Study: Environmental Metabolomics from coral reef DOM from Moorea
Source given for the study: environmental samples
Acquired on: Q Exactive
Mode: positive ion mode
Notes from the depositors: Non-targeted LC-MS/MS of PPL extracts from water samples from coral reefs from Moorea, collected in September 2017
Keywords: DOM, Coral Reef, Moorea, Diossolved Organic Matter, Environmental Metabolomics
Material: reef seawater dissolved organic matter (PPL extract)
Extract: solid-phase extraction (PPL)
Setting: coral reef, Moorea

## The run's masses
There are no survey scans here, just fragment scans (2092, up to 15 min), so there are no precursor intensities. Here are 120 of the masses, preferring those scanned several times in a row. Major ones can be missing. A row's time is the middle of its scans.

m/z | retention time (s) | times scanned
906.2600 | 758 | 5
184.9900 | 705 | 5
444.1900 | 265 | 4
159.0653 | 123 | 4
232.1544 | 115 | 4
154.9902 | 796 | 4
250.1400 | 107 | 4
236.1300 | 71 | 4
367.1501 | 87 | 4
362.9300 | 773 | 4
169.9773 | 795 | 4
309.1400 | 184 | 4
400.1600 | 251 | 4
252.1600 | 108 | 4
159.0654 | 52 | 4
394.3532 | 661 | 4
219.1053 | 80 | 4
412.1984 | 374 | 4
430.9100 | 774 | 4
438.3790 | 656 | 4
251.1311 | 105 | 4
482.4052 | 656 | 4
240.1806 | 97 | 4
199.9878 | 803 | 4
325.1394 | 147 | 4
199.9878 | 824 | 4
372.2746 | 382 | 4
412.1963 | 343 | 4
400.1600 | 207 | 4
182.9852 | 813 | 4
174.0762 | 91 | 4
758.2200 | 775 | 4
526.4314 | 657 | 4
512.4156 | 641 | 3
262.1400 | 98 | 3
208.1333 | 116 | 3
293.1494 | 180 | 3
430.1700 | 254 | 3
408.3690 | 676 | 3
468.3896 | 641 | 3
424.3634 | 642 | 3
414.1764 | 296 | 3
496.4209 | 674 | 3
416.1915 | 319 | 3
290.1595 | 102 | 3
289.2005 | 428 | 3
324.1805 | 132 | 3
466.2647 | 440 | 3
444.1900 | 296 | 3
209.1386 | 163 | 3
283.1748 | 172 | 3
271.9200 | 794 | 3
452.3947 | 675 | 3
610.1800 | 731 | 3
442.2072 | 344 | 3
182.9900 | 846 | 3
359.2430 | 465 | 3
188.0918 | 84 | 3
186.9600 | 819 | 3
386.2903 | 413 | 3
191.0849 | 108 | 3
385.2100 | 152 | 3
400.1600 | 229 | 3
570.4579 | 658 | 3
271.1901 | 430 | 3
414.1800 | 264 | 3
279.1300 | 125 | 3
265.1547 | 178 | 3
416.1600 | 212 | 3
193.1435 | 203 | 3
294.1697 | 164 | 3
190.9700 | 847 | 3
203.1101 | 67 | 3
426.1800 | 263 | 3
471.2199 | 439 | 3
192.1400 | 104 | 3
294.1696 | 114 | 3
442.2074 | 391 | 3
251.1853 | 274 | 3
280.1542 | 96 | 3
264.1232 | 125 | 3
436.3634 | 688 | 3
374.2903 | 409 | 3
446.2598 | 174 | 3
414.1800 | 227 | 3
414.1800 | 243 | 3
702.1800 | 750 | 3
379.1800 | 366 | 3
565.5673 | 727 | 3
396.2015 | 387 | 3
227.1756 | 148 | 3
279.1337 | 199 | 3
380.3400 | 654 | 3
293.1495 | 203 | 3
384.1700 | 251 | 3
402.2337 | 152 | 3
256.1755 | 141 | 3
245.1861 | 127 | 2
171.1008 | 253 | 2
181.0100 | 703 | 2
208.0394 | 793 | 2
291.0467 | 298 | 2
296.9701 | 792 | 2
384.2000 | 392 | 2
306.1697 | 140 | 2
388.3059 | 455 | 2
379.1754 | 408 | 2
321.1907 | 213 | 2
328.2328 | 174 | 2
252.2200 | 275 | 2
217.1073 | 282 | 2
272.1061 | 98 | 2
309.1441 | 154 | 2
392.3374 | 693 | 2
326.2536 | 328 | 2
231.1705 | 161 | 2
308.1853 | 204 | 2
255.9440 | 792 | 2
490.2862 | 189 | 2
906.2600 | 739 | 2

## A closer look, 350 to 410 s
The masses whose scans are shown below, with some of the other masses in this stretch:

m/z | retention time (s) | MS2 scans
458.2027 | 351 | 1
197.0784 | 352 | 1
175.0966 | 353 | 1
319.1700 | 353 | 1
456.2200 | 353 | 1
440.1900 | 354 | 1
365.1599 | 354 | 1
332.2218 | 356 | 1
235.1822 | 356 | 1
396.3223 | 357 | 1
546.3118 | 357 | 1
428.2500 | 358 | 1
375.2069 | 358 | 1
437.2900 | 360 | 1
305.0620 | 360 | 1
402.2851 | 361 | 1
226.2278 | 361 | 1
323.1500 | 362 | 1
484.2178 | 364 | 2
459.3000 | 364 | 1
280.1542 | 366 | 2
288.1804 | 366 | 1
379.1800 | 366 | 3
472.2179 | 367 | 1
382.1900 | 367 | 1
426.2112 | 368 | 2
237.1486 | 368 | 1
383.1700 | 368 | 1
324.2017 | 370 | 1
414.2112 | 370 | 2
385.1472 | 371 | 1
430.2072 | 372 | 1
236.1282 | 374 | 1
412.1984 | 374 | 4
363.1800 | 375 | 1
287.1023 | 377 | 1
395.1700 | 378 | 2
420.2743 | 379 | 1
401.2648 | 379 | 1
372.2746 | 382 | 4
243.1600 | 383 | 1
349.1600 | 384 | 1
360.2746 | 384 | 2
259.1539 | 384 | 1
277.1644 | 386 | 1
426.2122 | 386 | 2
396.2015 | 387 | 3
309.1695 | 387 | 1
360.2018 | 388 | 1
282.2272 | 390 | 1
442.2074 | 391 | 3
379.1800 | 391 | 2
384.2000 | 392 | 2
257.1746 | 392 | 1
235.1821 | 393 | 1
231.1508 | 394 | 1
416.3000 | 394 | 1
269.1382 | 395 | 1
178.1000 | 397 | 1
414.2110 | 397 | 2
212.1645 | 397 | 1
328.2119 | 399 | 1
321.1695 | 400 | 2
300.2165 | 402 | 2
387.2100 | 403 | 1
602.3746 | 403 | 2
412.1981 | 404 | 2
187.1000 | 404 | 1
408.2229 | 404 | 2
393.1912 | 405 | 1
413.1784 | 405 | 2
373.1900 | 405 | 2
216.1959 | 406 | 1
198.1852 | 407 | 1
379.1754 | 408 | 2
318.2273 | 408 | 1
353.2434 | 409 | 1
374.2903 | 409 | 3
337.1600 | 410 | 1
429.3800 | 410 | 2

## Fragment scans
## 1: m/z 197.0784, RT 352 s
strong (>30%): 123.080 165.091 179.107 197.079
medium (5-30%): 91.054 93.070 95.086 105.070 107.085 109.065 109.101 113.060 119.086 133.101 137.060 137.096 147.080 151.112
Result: Best ion formula, uncertain: C8H14NaO4+. A better scan would help confirm this.
Annotated peaks: m/z 91.054 C7H7+; m/z 93.070 C7H9+; m/z 95.086 C7H11+ (CH3NaO4 lost); m/z 105.070 C8H9+; m/z 109.065 C7H9O+; m/z 113.060 C6H9O2+ (C2H5NaO2 lost); m/z 123.080 C8H11O+; m/z 137.060 C8H9O2+; m/z 197.079 C8H14NaO4+ (precursor)

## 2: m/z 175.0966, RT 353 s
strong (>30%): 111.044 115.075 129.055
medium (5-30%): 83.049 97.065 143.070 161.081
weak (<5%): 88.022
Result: [M+H]+ of C8H14O4, probably Dimethyl adipate, COC(=O)CCCCC(=O)OC.
Structure candidates for C8H14O4 [M+H]+, most likely first: Dimethyl adipate, COC(=O)CCCCC(=O)OC 0.75; something else 0.25
Annotated peaks: m/z 83.049 C5H7O+ (C3H8O3 lost); m/z 97.065 C6H9O+ (C2H6O3 lost); m/z 111.044 C6H7O2+; m/z 115.075 C6H11O2+ from *CCCCC(=O)OC; m/z 129.055 C6H9O3+ (C2H6O lost); m/z 143.070 C7H11O3+ (CH4O lost); m/z 161.081 C7H13O4+ (CH2 lost)

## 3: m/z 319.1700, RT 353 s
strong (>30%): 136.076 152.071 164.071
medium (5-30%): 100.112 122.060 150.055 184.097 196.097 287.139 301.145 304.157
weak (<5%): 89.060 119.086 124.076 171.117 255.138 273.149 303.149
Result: By mass alone: 100.112 C6H14N+. Formula: undetermined. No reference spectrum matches.

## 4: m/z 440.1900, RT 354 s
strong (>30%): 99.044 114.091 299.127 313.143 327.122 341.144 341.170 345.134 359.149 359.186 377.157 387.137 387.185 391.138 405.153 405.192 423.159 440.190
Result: Composition C21H30NO9+; not identified further.
Annotated peaks: m/z 99.044 C5H7O2+; m/z 299.127 C18H19O4+; m/z 313.143 C19H21O4+; m/z 345.134 C19H21O6+; m/z 359.149 C20H23O6+; m/z 391.138 C20H23O8+; m/z 440.190 C21H30NO9+ (precursor)

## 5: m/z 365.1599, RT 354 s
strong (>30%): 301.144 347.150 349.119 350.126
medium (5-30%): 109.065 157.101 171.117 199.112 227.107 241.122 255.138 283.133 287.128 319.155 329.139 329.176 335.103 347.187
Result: Precursor loses H2O to 347.150, 2 H2O to 329.139, CH2O2 to 319.155, CH2O2 + H2O to 301.144. By mass alone: 171.117 C13H15+, 157.101 C12H13+, 109.065 C7H9O+. Formula: undetermined. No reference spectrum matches.

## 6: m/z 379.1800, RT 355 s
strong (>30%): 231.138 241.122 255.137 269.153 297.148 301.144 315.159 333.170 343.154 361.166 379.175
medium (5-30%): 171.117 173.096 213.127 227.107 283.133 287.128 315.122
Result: Reads as calcium adduct ion (CaC16H34NO4Cl+).

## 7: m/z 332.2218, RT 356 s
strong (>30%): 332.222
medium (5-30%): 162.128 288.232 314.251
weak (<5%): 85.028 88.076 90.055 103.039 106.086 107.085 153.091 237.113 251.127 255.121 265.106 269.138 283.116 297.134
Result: Composition C20H30NO3+; not identified further. A better scan would help confirm this.
Annotated peaks: m/z 85.028 C4H5O2+; m/z 88.076 C4H10NO+; m/z 90.055 C3H8NO2+; m/z 103.039 C4H7O3+; m/z 106.086 C4H12NO2+; m/z 153.091 C9H13O2+ (C11H17NO lost); m/z 162.128 C11H16N+ (C9H14O3 lost); m/z 288.232 C19H30NO+ (CO2 lost); m/z 332.222 C20H30NO3+ (precursor)

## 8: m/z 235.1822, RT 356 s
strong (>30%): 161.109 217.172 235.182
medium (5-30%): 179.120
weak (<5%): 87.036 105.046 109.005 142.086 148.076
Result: C12H28O2P+; most likely C12H27O2P as [M+H]+. No structure assigned.
Annotated peaks: m/z 179.120 C8H20O2P+ (C4H8 lost); m/z 235.182 C12H28O2P+ (precursor)

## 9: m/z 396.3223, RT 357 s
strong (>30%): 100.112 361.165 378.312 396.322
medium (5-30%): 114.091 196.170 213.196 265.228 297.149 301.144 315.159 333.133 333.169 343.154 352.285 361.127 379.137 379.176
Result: Composition C22H42N3O3+; not identified further. A better scan would help confirm this.

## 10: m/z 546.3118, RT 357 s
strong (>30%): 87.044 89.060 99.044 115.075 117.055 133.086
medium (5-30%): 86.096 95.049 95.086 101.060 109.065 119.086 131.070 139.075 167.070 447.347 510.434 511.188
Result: C23H48NO13+; most likely C23H44O13 as [M+NH4]+. No structure assigned. A better scan would help confirm this.
Structure candidates for C23H44O13 [M+NH4]+, most likely first: COC(=O)CCOCCOCCOCCOCCOCCOCCOCCOCCOCCC(=O)O 0.15; COC(=O)CCOCCOCCOCCOCCOCCOCCOCCOCCOCC(=O)OC 0.05; something else 0.80
Annotated peaks: m/z 87.044 C4H7O2+; m/z 89.060 C4H9O2+; m/z 95.049 C6H7O+; m/z 95.086 C7H11+; m/z 99.044 C5H7O2+; m/z 101.060 C5H9O2+; m/z 109.065 C7H9O+; m/z 115.075 C6H11O2+; m/z 117.055 C5H9O3+; m/z 119.086 C9H11+; m/z 131.070 C6H11O3+; m/z 133.086 C6H13O3+; m/z 139.075 C8H11O2+; m/z 167.070 C9H11O3+

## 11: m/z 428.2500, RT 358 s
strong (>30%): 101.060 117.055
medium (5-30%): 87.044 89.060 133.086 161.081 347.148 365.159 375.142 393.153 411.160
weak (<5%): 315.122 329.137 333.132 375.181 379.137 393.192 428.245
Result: Best ion formula, uncertain: C18H38NO10+. A better scan would help confirm this.
Annotated peaks: m/z 87.044 C4H7O2+; m/z 89.060 C4H9O2+; m/z 101.060 C5H9O2+; m/z 117.055 C5H9O3+; m/z 133.086 C6H13O3+; m/z 161.081 C7H13O4+; m/z 428.245 C18H38NO10+ (precursor)

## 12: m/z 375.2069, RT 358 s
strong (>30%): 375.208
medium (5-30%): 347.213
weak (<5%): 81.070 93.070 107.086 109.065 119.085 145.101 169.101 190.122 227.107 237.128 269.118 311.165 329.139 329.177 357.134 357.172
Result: Best ion formula, uncertain: C24H27N2O2+.
Annotated peaks: m/z 81.070 C6H9+; m/z 93.070 C7H9+; m/z 107.086 C8H11+; m/z 109.065 C7H9O+; m/z 119.085 C9H11+; m/z 145.101 C11H13+; m/z 169.101 C13H13+; m/z 190.122 C12H16NO+ (C12H11NO lost); m/z 227.107 C15H15O2+ (C9H12N2 lost); m/z 237.128 C17H17O+ (C7H10N2O lost); m/z 329.177 C23H23NO+•; m/z 347.213 C23H27N2O+ (CO lost); m/z 357.172 C24H23NO2+•; m/z 375.208 C24H27N2O2+ (precursor)

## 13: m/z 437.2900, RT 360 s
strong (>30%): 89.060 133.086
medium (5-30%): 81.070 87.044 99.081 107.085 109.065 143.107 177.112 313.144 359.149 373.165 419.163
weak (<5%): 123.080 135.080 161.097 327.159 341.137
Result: Best ion formula, uncertain: C25H41O6+. A better scan would help confirm this.
Annotated peaks: m/z 81.070 C6H9+; m/z 87.044 C4H7O2+; m/z 99.081 C6H11O+; m/z 107.085 C8H11+; m/z 109.065 C7H9O+; m/z 123.080 C8H11O+; m/z 135.080 C9H11O+; m/z 143.107 C8H15O2+; m/z 161.097 C11H13O+

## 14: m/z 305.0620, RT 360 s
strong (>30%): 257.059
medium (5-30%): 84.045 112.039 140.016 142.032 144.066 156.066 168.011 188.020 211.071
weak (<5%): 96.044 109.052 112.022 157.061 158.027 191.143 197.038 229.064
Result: Composition C11H17N2O4S2+; not identified further.
Annotated peaks: m/z 84.045 C4H6NO+; m/z 96.044 C5H6NO+; m/z 112.039 C5H6NO2+ (C6H11NO2S2 lost); m/z 140.016 C6H6NOS+ (C5H11NO3S lost); m/z 142.032 C6H8NOS+ (C5H9NO3S lost); m/z 144.066 C6H10NO3+ (C5H7NOS2 lost); m/z 156.066 C7H10NO3+ (C4H7NOS2 lost); m/z 168.011 C7H6NO2S+ (C4H11NO2S lost); m/z 188.020 C7H10NOS2+ (C4H7NO3 lost); m/z 211.071 C9H11N2O4+ (C2H6S2 lost); m/z 257.059 C10H13N2O4S+ (CH4S lost)

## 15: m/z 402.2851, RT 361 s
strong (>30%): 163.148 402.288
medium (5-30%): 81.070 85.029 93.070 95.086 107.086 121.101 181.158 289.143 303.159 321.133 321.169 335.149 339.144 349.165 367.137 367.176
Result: By mass alone: 163.148 C12H19+, 121.101 C9H13+, 107.086 C8H11+, 95.086 C7H11+, 93.070 C7H9+, 85.029 C4H5O2+, 81.070 C6H9+. Tentative formulas, best first: C21H40NO6+ 0.23. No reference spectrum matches.

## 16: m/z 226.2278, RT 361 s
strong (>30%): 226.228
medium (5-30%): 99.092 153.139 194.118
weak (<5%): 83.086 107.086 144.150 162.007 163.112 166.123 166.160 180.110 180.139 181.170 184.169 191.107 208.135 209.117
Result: Precursor loses C2H7N to 181.170. By mass alone: 153.139 C9H17N2+, 144.150 C7H18N3+, 99.092 C5H11N2+, 83.086 C6H11+. Formula: undetermined. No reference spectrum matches.

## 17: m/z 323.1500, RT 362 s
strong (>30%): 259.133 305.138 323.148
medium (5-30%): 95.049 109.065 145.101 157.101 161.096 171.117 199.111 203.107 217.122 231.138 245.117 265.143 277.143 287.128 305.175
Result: C17H23O6+; most likely C17H22O6 as [M+H]+. No structure assigned.
Annotated peaks: m/z 95.049 C6H7O+; m/z 109.065 C7H9O+; m/z 145.101 C11H13+ (C6H10O6 lost); m/z 157.101 C12H13+ (C5H10O6 lost); m/z 161.096 C11H13O+ (C6H10O5 lost); m/z 171.117 C13H15+ (C4H8O6 lost); m/z 199.111 C14H15O+ (C3H8O5 lost); m/z 203.107 C13H15O2+ (C4H8O4 lost); m/z 217.122 C14H17O2+ (C3H6O4 lost); m/z 231.138 C15H19O2+ (C2H4O4 lost); m/z 245.117 C15H17O3+ (C2H6O3 lost); m/z 259.133 C16H19O3+ (CH2O2 + H2O lost); m/z 265.143 C15H21O4+ (C2H2O2 lost); m/z 277.143 C16H21O4+ (CH2O2 lost); m/z 287.128 C17H19O4+ (2 H2O lost); m/z 305.138 C17H21O5+ (H2O lost); m/z 323.148 C17H23O6+ (precursor)

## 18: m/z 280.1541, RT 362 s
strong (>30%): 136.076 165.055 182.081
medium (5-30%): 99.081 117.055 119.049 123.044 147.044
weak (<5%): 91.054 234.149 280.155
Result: Level 2: C15H21NO4 | [M+H]+ | O=C(CCCCC)NC(Cc1ccc(O)cc1)C(=O)O.
Annotated peaks: m/z 91.054 C7H7+ benzyl/tropylium; m/z 99.081 C6H11O+ (C9H11NO3 lost); m/z 119.049 C8H7O+ (C7H15NO3 lost); m/z 123.044 C7H7O2+ (C8H15NO2 lost); m/z 136.076 C8H10NO+ tyrosine immonium; m/z 147.044 C9H7O2+ (C6H15NO2 lost); m/z 165.055 C9H9O3+ from *C(Cc1ccc(O)cc1)C(=O)O; m/z 182.081 C9H12NO3+ (C6H10O lost); m/z 234.149 C14H20NO2+ (CH2O2 lost); m/z 280.155 C15H22NO4+ (precursor)

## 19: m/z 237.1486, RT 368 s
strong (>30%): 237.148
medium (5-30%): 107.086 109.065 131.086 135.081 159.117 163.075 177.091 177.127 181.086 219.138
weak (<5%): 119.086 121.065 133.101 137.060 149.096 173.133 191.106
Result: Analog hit: Dihydroartemisinin | CC1CCC2C(C)C(O)OC3OC4(C)CCC1C32OO4 | [M+H-2H2O]+ | delta -12.0000 | -C. That gives C14H21O3+. The link is tentative.
Annotated peaks: m/z 107.086 C8H11+ (C6H10O3 lost); m/z 109.065 C7H9O+ (C7H12O2 lost); m/z 119.086 C9H11+ (C5H10O3 lost); m/z 121.065 C8H9O+ (C6H12O2 lost); m/z 131.086 C10H11+ (C4H10O3 lost); m/z 133.101 C10H13+ (C4H8O3 lost); m/z 135.081 C9H11O+ (C5H10O2 lost); m/z 137.060 C8H9O2+ (C6H12O lost); m/z 149.096 C10H13O+ (C4H8O2 lost); m/z 159.117 C12H15+ (C2H6O3 lost); m/z 173.133 C13H17+ (CH2O2 + H2O lost); m/z 177.127 C12H17O+ (C2H4O2 lost); m/z 191.106 C12H15O2+ (C2H6O lost); m/z 219.138 C14H19O2+ (H2O lost); m/z 237.148 C14H21O3+ (precursor)

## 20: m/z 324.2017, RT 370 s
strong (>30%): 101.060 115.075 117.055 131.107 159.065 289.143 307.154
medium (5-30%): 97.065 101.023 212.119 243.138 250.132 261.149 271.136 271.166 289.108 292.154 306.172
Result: C14H30NO7+; most likely C14H26O7 as [M+NH4]+. No structure assigned.
Annotated peaks: m/z 97.065 C6H9O+; m/z 101.023 C4H5O3+; m/z 101.060 C5H9O2+; m/z 115.075 C6H11O2+; m/z 117.055 C5H9O3+; m/z 131.107 C7H15O2+ (C7H15NO5 lost); m/z 159.065 C7H11O4+

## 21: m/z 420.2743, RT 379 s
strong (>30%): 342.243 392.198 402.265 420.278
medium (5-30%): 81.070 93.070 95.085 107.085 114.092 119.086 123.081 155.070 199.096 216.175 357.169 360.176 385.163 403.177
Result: C24H38NO5+; most likely C24H37NO5 as [M+H]+. No structure assigned.
Annotated peaks: m/z 81.070 C6H9+; m/z 93.070 C7H9+; m/z 95.085 C7H11+; m/z 107.085 C8H11+; m/z 114.092 C6H12NO+; m/z 119.086 C9H11+; m/z 123.081 C8H11O+; m/z 155.070 C8H11O3+; m/z 199.096 C10H15O4+; m/z 216.175 C15H22N+; m/z 342.243 C22H32NO2+ (C2H6O3 lost); m/z 402.265 C24H36NO4+ (H2O lost); m/z 420.278 C24H38NO5+ (precursor)

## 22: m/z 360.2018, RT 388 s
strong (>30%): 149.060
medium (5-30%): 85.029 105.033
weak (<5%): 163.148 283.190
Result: Composition C17H30NO7+; not identified further.
Annotated peaks: m/z 85.029 C4H5O2+; m/z 105.033 C7H5O+; m/z 149.060 C9H9O2+

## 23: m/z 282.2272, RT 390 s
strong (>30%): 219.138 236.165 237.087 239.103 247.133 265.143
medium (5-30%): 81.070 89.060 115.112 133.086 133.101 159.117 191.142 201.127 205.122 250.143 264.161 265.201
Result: Precursor loses NH3 to 265.201. By mass alone: 81.070 C6H9+. Formula: undetermined. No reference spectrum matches.

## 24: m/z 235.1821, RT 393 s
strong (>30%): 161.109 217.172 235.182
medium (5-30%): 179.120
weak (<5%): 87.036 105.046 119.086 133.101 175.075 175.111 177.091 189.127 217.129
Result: C12H28O2P+; most likely C12H27O2P as [M+H]+. No structure assigned.
Annotated peaks: m/z 179.120 C8H20O2P+ (C4H8 lost); m/z 235.182 C12H28O2P+ (precursor)

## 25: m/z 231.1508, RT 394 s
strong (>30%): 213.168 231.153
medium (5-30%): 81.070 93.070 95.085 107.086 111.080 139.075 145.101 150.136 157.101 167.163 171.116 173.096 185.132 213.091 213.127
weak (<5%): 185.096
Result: By mass alone: 157.101 C12H13+, 145.101 C11H13+, 111.080 C7H11O+, 107.086 C8H11+, 95.085 C7H11+, 93.070 C7H9+, 81.070 C6H9+. Formula: undetermined. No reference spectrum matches.

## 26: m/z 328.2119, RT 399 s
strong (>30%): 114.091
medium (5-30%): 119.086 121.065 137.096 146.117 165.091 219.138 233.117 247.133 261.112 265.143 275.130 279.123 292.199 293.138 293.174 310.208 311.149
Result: Best ion formula, uncertain: C17H30NO5+. This ion alone may not settle the call.
Annotated peaks: m/z 114.091 C6H12NO+; m/z 119.086 C9H11+; m/z 121.065 C8H9O+; m/z 137.096 C9H13O+ (C8H17NO4 lost); m/z 146.117 C7H16NO2+ (C10H14O3 lost); m/z 165.091 C10H13O2+ (C7H17NO3 lost); m/z 219.138 C14H19O2+; m/z 233.117 C14H17O3+; m/z 247.133 C15H19O3+; m/z 265.143 C15H21O4+; m/z 293.174 C17H25O4+ (H2O + NH3 lost)

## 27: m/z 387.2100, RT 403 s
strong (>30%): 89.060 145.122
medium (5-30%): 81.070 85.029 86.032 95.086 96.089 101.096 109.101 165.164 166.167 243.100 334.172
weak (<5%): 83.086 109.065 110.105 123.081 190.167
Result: By mass alone: 165.164 C12H21+, 145.122 C8H17O2+, 109.101 C8H13+, 101.096 C6H13O+, 95.086 C7H11+, 89.060 C4H9O2+, 85.029 C4H5O2+, 81.070 C6H9+. Tentative formulas, best first: C22H31N2O2S+ 0.28. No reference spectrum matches.

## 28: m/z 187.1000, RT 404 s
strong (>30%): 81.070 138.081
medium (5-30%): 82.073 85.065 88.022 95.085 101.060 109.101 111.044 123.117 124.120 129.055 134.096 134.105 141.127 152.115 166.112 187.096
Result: By mass alone: 134.096 C9H12N+, 123.117 C9H15+, 109.101 C8H13+, 95.085 C7H11+, 81.070 C6H9+. Formula: undetermined. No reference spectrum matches.

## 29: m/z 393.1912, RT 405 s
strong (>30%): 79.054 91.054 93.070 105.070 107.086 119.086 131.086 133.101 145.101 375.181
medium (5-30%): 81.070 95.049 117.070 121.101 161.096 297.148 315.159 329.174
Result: C21H29O7+; most likely C21H28O7 as [M+H]+. No structure assigned.
Annotated peaks: m/z 79.054 C6H7+; m/z 81.070 C6H9+; m/z 91.054 C7H7+; m/z 93.070 C7H9+; m/z 95.049 C6H7O+; m/z 105.070 C8H9+; m/z 107.086 C8H11+; m/z 117.070 C9H9+; m/z 119.086 C9H11+; m/z 121.101 C9H13+; m/z 131.086 C10H11+; m/z 133.101 C10H13+; m/z 145.101 C11H13+; m/z 161.096 C11H13O+; m/z 297.148 C19H21O3+; m/z 315.159 C19H23O4+ (C2H6O3 lost); m/z 329.174 C20H25O4+ (CH2O2 + H2O lost); m/z 375.181 C21H27O6+ (H2O lost)

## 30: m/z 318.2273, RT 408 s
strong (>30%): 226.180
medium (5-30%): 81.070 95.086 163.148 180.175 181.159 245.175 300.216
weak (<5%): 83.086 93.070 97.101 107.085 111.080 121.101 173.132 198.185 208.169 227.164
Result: C16H32NO5+; most likely C16H31NO5 as [M+H]+. No structure assigned. Likely class: Fatty Acyls.
Annotated peaks: m/z 81.070 C6H9+; m/z 83.086 C6H11+; m/z 95.086 C7H11+; m/z 107.085 C8H11+; m/z 121.101 C9H13+; m/z 163.148 C12H19+; m/z 173.132 C13H17+; m/z 180.175 C12H22N+ (C4H10O5 lost); m/z 181.159 C12H21O+ (C4H11NO4 lost); m/z 208.169 C13H22NO+; m/z 226.180 C13H24NO2+ (C3H8O3 lost); m/z 245.175 C13H25O4+ (C3H7NO lost); m/z 300.216 C16H30NO4+ (H2O lost)

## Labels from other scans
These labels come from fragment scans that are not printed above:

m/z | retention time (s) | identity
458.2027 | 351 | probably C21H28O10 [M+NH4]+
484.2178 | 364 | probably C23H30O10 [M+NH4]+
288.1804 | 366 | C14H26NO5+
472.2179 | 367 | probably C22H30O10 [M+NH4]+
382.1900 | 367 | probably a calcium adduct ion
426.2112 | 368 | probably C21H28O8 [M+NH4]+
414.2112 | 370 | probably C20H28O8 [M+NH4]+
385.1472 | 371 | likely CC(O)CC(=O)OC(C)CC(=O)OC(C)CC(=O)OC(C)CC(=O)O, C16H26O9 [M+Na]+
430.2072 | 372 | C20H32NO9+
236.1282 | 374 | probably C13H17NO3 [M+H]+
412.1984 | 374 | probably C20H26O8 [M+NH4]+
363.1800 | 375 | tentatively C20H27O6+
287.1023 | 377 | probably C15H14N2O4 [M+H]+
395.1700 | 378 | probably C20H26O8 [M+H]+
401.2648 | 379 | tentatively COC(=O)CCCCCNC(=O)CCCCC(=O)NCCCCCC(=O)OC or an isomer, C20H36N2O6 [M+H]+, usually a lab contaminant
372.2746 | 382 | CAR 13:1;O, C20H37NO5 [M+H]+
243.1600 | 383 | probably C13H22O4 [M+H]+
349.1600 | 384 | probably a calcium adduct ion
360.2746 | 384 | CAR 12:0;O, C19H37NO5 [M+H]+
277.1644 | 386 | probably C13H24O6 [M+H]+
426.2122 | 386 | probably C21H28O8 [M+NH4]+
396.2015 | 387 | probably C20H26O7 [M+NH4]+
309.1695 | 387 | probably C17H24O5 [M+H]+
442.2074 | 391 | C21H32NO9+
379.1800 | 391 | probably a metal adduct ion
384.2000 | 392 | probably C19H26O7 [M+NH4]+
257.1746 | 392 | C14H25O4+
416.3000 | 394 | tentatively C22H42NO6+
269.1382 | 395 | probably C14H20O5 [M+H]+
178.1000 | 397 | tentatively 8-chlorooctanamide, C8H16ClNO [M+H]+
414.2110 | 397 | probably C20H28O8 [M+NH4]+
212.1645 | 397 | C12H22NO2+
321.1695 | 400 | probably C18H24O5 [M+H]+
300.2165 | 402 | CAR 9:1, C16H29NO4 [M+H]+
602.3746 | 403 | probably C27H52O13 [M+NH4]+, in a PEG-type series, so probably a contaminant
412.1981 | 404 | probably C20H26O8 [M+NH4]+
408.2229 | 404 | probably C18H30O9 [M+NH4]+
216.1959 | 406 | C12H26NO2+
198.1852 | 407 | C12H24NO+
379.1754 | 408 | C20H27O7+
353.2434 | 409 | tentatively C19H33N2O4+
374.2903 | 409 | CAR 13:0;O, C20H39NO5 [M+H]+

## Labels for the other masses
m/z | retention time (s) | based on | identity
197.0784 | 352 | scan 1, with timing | probably [M+Na]+ of the molecule that gives 175.0966 (likely Dimethyl adipate), usually a lab contaminant
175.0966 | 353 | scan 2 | likely Dimethyl adipate, C8H14O4 [M+H]+, usually a lab contaminant
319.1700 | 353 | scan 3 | unknown
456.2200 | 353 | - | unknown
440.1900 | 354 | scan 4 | C21H30NO9+
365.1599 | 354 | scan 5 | unknown
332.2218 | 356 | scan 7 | probably C20H30NO3+
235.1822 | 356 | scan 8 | probably C12H27O2P [M+H]+
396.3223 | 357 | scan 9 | probably C22H42N3O3+
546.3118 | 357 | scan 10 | probably C23H44O13 [M+NH4]+
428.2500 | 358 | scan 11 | tentatively C18H38NO10+
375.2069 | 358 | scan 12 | tentatively C24H27N2O2+
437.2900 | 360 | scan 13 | tentatively C25H41O6+
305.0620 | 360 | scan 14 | C11H17N2O4S2+
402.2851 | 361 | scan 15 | unknown
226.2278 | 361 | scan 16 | unknown
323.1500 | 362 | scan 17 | probably C17H22O6 [M+H]+
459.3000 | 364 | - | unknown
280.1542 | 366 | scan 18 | putatively CCCCCC(=O)NC(Cc1ccc(O)cc1)C(=O)O, C15H21NO4 [M+H]+
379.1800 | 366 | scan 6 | probably a calcium adduct ion
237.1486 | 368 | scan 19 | C14H21O3+
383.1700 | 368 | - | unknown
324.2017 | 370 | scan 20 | probably C14H26O7 [M+NH4]+
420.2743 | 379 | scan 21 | probably C24H37NO5 [M+H]+
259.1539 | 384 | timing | probably [M+H-H2O]+ of the molecule that gives 277.1644 (C13H24O6)
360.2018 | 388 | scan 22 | C17H30NO7+
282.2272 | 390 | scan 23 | unknown
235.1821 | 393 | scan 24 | probably C12H27O2P [M+H]+
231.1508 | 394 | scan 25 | unknown
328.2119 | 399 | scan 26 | tentatively C17H30NO5+
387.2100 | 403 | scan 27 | unknown
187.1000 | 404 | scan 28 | unknown
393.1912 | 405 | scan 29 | probably C21H28O7 [M+H]+
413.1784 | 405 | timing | probably [M+Na]+ of the molecule that gives 408.2229 (C18H30O9)
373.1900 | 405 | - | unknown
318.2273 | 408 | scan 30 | probably C16H31NO5 [M+H]+
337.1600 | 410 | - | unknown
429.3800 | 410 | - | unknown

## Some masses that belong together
- At 353 s, 2 masses probably come from one molecule, likely Dimethyl adipate (C8H14O4), usually a lab contaminant: 175.0966 [M+H]+ and 197.0784 [M+Na]+.
- At 386 s, 2 masses probably come from one molecule, C13H24O6: 277.1644 [M+H]+ and 259.1539 [M+H-H2O]+.
- At 404 s, 2 masses probably come from one molecule, C18H30O9: 408.2229 [M+NH4]+ and 413.1784 [M+Na]+.